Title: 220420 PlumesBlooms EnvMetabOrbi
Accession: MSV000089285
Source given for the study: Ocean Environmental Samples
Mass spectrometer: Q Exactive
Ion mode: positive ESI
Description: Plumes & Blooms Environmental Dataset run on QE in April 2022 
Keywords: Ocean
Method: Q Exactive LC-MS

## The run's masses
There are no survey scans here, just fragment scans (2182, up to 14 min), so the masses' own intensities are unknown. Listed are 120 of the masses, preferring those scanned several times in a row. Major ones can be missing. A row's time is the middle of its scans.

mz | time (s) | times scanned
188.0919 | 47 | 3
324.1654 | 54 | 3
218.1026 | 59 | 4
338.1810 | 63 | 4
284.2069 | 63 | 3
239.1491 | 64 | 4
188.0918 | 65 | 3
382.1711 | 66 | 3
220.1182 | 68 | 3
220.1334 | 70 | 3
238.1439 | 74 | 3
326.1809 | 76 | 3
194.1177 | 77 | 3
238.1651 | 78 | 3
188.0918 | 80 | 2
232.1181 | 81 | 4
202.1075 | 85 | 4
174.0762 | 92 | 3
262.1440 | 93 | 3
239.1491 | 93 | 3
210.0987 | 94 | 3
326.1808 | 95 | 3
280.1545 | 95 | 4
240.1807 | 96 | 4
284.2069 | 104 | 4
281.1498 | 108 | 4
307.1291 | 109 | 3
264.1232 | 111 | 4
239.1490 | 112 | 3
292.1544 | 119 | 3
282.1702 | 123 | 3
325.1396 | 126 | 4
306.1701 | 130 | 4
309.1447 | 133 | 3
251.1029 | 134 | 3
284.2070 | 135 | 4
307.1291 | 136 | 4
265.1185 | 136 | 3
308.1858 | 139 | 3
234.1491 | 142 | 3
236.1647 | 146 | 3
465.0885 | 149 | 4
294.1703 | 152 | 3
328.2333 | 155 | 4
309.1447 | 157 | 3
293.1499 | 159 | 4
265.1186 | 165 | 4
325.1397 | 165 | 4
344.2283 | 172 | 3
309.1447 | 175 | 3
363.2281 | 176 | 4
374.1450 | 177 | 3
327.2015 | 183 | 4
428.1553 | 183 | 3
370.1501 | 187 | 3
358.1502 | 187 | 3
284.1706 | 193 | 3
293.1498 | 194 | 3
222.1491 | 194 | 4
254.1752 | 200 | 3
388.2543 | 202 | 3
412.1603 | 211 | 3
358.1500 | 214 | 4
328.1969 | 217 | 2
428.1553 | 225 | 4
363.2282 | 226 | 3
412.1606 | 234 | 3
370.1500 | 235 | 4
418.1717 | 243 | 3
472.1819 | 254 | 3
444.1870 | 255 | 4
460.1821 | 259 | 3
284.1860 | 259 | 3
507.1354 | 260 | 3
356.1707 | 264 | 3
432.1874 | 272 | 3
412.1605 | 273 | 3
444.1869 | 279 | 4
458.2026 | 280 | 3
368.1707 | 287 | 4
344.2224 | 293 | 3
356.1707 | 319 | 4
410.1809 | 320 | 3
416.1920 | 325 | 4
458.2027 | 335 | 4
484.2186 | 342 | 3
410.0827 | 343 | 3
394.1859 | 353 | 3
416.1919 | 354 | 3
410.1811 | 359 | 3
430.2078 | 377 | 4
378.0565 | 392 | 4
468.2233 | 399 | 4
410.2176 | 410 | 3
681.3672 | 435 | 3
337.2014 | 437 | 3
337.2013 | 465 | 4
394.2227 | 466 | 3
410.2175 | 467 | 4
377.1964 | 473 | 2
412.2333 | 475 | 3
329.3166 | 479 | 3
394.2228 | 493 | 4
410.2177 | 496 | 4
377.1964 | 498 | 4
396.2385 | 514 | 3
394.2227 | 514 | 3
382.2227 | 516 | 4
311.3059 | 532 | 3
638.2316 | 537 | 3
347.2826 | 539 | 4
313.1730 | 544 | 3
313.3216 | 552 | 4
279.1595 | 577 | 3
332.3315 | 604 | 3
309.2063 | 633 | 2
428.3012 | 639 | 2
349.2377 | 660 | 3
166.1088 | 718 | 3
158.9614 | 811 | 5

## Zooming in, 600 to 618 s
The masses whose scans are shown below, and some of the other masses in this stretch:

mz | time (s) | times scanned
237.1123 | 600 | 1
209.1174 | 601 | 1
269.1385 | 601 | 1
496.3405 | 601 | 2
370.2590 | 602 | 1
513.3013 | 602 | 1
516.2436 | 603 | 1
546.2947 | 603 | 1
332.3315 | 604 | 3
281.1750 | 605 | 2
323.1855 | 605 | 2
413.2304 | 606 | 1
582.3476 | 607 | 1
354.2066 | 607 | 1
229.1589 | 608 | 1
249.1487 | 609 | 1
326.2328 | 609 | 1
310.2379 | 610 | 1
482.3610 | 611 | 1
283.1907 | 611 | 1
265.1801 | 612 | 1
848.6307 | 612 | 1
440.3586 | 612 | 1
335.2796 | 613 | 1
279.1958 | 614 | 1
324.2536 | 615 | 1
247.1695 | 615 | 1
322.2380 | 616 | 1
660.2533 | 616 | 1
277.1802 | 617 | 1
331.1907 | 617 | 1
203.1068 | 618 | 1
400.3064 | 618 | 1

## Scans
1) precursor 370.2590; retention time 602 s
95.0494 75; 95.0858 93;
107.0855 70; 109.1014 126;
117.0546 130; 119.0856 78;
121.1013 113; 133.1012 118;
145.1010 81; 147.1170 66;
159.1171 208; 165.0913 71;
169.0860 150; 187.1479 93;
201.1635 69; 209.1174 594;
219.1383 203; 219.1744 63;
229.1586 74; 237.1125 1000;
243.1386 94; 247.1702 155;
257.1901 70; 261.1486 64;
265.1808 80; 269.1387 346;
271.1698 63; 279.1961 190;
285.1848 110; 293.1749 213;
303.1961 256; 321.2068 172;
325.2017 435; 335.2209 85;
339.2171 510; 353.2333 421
C20H36NO5+; most likely C20H32O5 as [M+NH4]+. No structure assigned.
Peak assignments: 95.0494 = C6H7O+; 95.0858 = C7H11+; 107.0855 = C8H11+; 109.1014 = C8H13+; 117.0546 = C5H9O3+; 119.0856 = C9H11+; 121.1013 = C9H13+; 133.1012 = C10H13+; 145.1010 = C11H13+; 147.1170 = C11H15+; 159.1171 = C12H15+; 165.0913 = C10H13O2+; 169.0860 = C9H13O3+; 187.1479 = C14H19+; 201.1635 = C15H21+; 209.1174 = C12H17O3+; 219.1744 = C15H23O+; 257.1901 = C18H25O+; 265.1808 = C16H25O3+; 269.1387 = C14H21O5+; 271.1698 = C18H23O2+; 279.1961 = C17H27O3+ loss of C3H9NO2; 285.1848 = C19H25O2+; 293.1749 = C17H25O4+; 303.1961 = C19H27O3+; 321.2068 = C19H29O4+; 325.2017 = C18H29O5+ loss of C2H7N; 339.2171 = C19H31O5+ loss of CH5N; 353.2333 = C20H33O5+ loss of NH3

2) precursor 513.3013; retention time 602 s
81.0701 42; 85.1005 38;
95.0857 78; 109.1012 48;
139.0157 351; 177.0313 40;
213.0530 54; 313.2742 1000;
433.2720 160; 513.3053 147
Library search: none. Candidate ion formulas, none certain: C29H46NaO4S+, score 0.09. Low-mass fragments fit 95.0857 C7H11+.

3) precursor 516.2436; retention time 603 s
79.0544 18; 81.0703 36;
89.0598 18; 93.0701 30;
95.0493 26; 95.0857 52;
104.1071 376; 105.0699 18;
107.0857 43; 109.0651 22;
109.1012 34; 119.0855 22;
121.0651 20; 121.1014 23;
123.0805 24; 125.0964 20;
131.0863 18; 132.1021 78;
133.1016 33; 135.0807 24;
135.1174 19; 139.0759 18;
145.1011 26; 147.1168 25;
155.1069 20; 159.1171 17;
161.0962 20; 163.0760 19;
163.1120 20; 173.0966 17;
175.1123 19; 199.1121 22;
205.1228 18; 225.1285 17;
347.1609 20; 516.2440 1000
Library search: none. Candidate ion formulas, none certain: C24H38NO11+, score 0.47. Low-mass fragments fit 163.1120 C11H15O+, 155.1069 C9H15O2+, 147.1168 C11H15+, 145.1011 C11H13+, 135.1174 C10H15+, 135.0807 C9H11O+, 133.1016 C10H13+, 132.1021 C6H14NO2+, 125.0964 C8H13O+, 123.0805 C8H11O+, 121.1014 C9H13+, 121.0651 C8H9O+, 119.0855 C9H11+, 109.1012 C8H13+, 109.0651 C7H9O+, 107.0857 C8H11+, 104.1071 C5H14NO+, 95.0857 C7H11+, 95.0493 C6H7O+, 93.0701 C7H9+, 81.0703 C6H9+.

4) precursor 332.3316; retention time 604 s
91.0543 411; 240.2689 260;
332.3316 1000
Benzyl-dimethyl-tetradecylammonium, CCCCCCCCCCCCCC[N+](C)(C)Cc1ccccc1 or a close isomer (C23H42N, [M]+). Likely class: Benzene and substituted derivatives.
Peak assignments: 91.0543 = C7H7+; 240.2689 = C16H34N+ loss of C7H8; 332.3316 = C23H42N+ (precursor)

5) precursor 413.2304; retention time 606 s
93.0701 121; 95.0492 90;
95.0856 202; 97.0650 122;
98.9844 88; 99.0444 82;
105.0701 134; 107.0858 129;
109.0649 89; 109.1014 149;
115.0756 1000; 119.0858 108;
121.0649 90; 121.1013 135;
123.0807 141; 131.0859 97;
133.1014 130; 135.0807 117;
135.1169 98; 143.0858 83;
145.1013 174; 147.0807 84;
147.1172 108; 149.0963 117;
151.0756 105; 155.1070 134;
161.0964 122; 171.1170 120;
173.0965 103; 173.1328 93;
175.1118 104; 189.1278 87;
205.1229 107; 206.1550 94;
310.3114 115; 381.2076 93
C18H38O8P+; most likely C18H37O8P as [M+H]+. No structure assigned. This ion alone may not settle the call.
Peak assignments: 93.0701 = C7H9+; 95.0492 = C6H7O+; 95.0856 = C7H11+; 97.0650 = C6H9O+; 98.9844 = H4O4P+; 99.0444 = C5H7O2+; 105.0701 = C8H9+; 107.0858 = C8H11+; 109.0649 = C7H9O+; 109.1014 = C8H13+; 115.0756 = C6H11O2+; 119.0858 = C9H11+; 121.0649 = C8H9O+; 121.1013 = C9H13+; 123.0807 = C8H11O+; 131.0859 = C10H11+; 133.1014 = C10H13+; 135.0807 = C9H11O+; 135.1169 = C10H15+; 143.0858 = C11H11+; 145.1013 = C11H13+; 147.0807 = C10H11O+; 147.1172 = C11H15+; 149.0963 = C10H13O+; 151.0756 = C9H11O2+; 155.1070 = C9H15O2+; 161.0964 = C11H13O+; 171.1170 = C13H15+; 173.0965 = C12H13O+; 173.1328 = C13H17+; 175.1118 = C12H15O+; 189.1278 = C13H17O+; 205.1229 = C13H17O2+

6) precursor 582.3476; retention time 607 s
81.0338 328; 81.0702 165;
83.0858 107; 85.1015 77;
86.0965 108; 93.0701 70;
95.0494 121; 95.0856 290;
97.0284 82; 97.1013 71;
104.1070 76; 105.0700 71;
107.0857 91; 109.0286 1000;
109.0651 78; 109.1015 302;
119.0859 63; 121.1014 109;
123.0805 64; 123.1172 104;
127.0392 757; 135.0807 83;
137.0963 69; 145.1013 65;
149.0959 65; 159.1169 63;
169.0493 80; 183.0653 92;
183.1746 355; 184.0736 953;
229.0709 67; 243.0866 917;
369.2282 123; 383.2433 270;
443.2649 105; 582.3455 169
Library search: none. Candidate ion formulas, none certain: C31H52NO7S+, score 0.30. Low-mass fragments fit 159.1169 C12H15+, 149.0959 C10H13O+, 145.1013 C11H13+, 137.0963 C9H13O+, 135.0807 C9H11O+, 127.0392 C6H7O3+, 123.1172 C9H15+, 123.0805 C8H11O+, 121.1014 C9H13+, 119.0859 C9H11+, 109.1015 C8H13+, 109.0651 C7H9O+, 109.0286 C6H5O2+, 107.0857 C8H11+, 105.0700 C8H9+, 104.1070 C5H14NO+, 97.1013 C7H13+, 97.0284 C5H5O2+, 95.0856 C7H11+, 95.0494 C6H7O+, 93.0701 C7H9+, 86.0965 C5H12N+, 85.1015 C6H13+, 83.0858 C6H11+, 81.0702 C6H9+, 81.0338 C5H5O+.

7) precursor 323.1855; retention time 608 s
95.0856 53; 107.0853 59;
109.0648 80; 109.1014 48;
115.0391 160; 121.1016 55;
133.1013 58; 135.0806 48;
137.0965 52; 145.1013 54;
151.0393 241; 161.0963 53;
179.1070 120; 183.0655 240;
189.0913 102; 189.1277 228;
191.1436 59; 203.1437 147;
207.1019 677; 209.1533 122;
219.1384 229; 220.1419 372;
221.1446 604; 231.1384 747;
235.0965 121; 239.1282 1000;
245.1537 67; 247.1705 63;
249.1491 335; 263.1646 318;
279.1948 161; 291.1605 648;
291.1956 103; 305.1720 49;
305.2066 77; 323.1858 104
C18H27O5+; most likely C18H26O5 as [M+H]+. No structure assigned.
Peak assignments: 95.0856 = C7H11+; 107.0853 = C8H11+; 109.0648 = C7H9O+; 109.1014 = C8H13+; 115.0391 = C5H7O3+; 121.1016 = C9H13+; 133.1013 = C10H13+; 135.0806 = C9H11O+; 137.0965 = C9H13O+; 145.1013 = C11H13+; 151.0393 = C8H7O3+; 161.0963 = C11H13O+; 179.1070 = C11H15O2+; 183.0655 = C9H11O4+; 189.0913 = C12H13O2+; 189.1277 = C13H17O+; 191.1436 = C13H19O+; 203.1437 = C14H19O+; 207.1019 = C12H15O3+; 209.1533 = C13H21O2+; 219.1384 = C14H19O2+; 231.1384 = C15H19O2+ loss of C3H8O3; 235.0965 = C13H15O4+ loss of C5H12O; 239.1282 = C13H19O4+ loss of C5H8O; 245.1537 = C16H21O2+ loss of C2H6O3; 247.1705 = C16H23O2+ loss of C2H4O3; 249.1491 = C15H21O3+ loss of C3H6O2; 263.1646 = C16H23O3+ loss of C2H4O2; 291.1605 = C17H23O4+ loss of CH4O; 323.1858 = C18H27O5+ (precursor)

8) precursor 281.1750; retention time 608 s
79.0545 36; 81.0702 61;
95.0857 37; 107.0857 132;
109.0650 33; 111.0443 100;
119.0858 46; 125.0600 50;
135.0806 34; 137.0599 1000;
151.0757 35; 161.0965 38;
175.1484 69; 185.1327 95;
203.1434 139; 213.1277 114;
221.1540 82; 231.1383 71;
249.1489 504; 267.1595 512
C16H25O4+; most likely C16H24O4 as [M+H]+. No structure assigned.
Peak assignments: 81.0702 = C6H9+; 107.0857 = C8H11+; 111.0443 = C6H7O2+; 119.0858 = C9H11+; 125.0600 = C7H9O2+; 137.0599 = C8H9O2+; 175.1484 = C13H19+; 185.1327 = C14H17+; 203.1434 = C14H19O+ loss of C2H6O3; 213.1277 = C15H17O+; 221.1540 = C14H21O2+ loss of C2H4O2; 231.1383 = C15H19O2+; 249.1489 = C15H21O3+ loss of CH4O; 267.1595 = C15H23O4+ loss of CH2

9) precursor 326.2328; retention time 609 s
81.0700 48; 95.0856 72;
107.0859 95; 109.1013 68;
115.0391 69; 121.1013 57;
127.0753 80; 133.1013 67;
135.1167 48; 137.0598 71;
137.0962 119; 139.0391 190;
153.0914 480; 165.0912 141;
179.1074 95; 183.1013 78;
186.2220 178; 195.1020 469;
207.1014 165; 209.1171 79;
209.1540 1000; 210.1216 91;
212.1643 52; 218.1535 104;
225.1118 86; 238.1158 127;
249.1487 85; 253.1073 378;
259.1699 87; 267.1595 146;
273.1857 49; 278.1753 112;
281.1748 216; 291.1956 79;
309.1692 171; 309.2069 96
C18H32NO4+; most likely C18H28O4 as [M+NH4]+. No structure assigned.
Peak assignments: 81.0700 = C6H9+; 95.0856 = C7H11+; 107.0859 = C8H11+; 109.1013 = C8H13+; 115.0391 = C5H7O3+; 121.1013 = C9H13+; 127.0753 = C7H11O2+; 133.1013 = C10H13+; 135.1167 = C10H15+; 137.0598 = C8H9O2+; 137.0962 = C9H13O+; 139.0391 = C7H7O3+; 153.0914 = C9H13O2+; 165.0912 = C10H13O2+; 179.1074 = C11H15O2+; 183.1013 = C10H15O3+; 186.2220 = C12H28N+; 195.1020 = C11H15O3+; 209.1171 = C12H17O3+; 209.1540 = C13H21O2+; 212.1643 = C12H22NO2+; 225.1118 = C12H17O4+; 249.1487 = C15H21O3+; 259.1699 = C17H23O2+; 267.1595 = C15H23O4+ loss of C3H9N; 273.1857 = C18H25O2+ loss of 2 H2O + NH3; 278.1753 = C16H24NO3+; 281.1748 = C16H25O4+ loss of C2H7N; 291.1956 = C18H27O3+ loss of H2O + NH3; 309.2069 = C18H29O4+ loss of NH3

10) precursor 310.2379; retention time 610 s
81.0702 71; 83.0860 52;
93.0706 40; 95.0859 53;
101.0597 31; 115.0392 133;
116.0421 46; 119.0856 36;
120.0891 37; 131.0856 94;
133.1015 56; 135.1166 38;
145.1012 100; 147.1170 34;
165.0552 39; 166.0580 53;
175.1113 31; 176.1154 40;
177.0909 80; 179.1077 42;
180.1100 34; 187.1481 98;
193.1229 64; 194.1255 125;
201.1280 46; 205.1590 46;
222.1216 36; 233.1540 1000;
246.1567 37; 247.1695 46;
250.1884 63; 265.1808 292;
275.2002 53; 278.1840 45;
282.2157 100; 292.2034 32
Ion formula probably C18H32NO3+. This ion alone may not settle the call.
Peak assignments: 81.0702 = C6H9+; 83.0860 = C6H11+; 95.0859 = C7H11+; 115.0392 = C5H7O3+; 131.0856 = C10H11+; 133.1015 = C10H13+; 145.1012 = C11H13+; 179.1077 = C11H15O2+; 193.1229 = C12H17O2+; 205.1590 = C14H21O+; 233.1540 = C15H21O2+; 247.1695 = C16H23O2+; 265.1808 = C16H25O3+ loss of C2H7N; 275.2002 = C18H27O2+ loss of H2O + NH3

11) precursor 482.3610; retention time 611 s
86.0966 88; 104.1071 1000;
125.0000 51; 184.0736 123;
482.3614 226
Probably LPC O-16:0, C24H52NO6P, as [M+H]+.
Peak assignments: 86.0966 = C5H12N+; 104.1071 = C5H14NO+; 125.0000 = C2H6O4P+; 184.0736 = C5H15NO4P+; 482.3614 = C24H53NO6P+ (precursor)

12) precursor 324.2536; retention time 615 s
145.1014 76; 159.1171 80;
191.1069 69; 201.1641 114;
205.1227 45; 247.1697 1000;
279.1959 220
C19H34NO3+; most likely C19H30O3 as [M+NH4]+. No structure assigned.
Peak assignments: 145.1014 = C11H13+; 159.1171 = C12H15+; 247.1697 = C16H23O2+; 279.1959 = C17H27O3+ loss of C2H7N

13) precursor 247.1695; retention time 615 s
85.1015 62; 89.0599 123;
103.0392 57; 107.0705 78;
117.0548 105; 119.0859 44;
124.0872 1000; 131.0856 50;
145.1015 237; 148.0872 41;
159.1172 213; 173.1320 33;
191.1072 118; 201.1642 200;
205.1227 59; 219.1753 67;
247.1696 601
Composition C16H23O2+; not identified further. This scan alone may not settle the call.

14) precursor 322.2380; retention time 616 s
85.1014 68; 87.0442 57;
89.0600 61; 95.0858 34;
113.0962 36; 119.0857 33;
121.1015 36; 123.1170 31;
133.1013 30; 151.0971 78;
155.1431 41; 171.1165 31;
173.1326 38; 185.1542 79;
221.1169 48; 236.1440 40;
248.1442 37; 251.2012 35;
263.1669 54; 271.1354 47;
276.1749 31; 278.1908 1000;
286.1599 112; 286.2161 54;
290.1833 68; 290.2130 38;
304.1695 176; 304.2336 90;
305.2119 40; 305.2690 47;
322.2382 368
C19H32NO3+; most likely C19H28O3 as [M+NH4]+. No structure assigned. Some main peaks are unassigned, so the spectrum may be mixed.

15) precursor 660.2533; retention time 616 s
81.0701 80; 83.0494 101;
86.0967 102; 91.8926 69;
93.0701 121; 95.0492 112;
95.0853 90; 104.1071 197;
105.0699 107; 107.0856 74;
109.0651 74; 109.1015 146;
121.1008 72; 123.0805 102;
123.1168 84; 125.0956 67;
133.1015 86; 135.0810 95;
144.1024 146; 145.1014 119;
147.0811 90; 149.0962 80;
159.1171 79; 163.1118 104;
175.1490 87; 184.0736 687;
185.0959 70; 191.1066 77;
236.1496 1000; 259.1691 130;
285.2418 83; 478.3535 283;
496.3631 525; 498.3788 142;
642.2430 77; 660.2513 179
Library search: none. Formula: undetermined. Low-mass fragments fit 163.1118 C11H15O+, 159.1171 C12H15+, 149.0962 C10H13O+, 145.1014 C11H13+, 144.1024 C7H14NO2+, 135.0810 C9H11O+, 133.1015 C10H13+, 123.1168 C9H15+, 123.0805 C8H11O+, 109.1015 C8H13+, 109.0651 C7H9O+, 107.0856 C8H11+, 105.0699 C8H9+, 104.1071 C5H14NO+, 95.0853 C7H11+, 95.0492 C6H7O+, 93.0701 C7H9+, 86.0967 C5H12N+, 83.0494 C5H7O+, 81.0701 C6H9+.

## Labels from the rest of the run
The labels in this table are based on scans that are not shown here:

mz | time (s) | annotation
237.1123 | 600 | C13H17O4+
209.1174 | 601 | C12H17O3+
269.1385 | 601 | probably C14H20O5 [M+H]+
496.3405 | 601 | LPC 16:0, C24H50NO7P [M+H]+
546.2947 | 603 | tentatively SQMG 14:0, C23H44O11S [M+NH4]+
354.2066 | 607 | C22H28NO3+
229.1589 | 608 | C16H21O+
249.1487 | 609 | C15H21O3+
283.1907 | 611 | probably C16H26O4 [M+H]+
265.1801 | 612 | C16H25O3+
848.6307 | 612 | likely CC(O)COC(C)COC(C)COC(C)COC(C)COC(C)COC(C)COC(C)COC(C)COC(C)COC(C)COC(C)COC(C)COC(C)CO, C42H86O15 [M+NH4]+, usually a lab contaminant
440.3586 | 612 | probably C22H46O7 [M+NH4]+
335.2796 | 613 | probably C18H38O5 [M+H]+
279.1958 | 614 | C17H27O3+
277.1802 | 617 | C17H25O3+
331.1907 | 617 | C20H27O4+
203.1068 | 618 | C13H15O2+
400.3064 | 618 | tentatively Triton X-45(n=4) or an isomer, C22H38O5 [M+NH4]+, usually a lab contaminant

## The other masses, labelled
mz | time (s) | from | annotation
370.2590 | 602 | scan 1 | probably C20H32O5 [M+NH4]+
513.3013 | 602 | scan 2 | unknown
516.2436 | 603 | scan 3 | unknown
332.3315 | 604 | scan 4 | Benzyl-dimethyl-tetradecylammonium or an isomer, C23H42N [M]+, usually a lab contaminant
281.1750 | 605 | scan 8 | probably C16H24O4 [M+H]+
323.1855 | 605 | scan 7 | probably C18H26O5 [M+H]+
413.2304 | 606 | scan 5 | probably C18H37O8P [M+H]+
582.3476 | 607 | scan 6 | unknown
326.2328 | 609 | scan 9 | probably C18H28O4 [M+NH4]+
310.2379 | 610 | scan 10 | tentatively C18H32NO3+, in a PEG-type series, so probably a contaminant
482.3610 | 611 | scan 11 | likely LPC O-16:0, C24H52NO6P [M+H]+
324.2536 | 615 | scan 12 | probably C19H30O3 [M+NH4]+
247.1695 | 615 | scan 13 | probably C16H23O2+
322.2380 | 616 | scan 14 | probably C19H28O3 [M+NH4]+ (the spectrum may be mixed)
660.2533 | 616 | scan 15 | unknown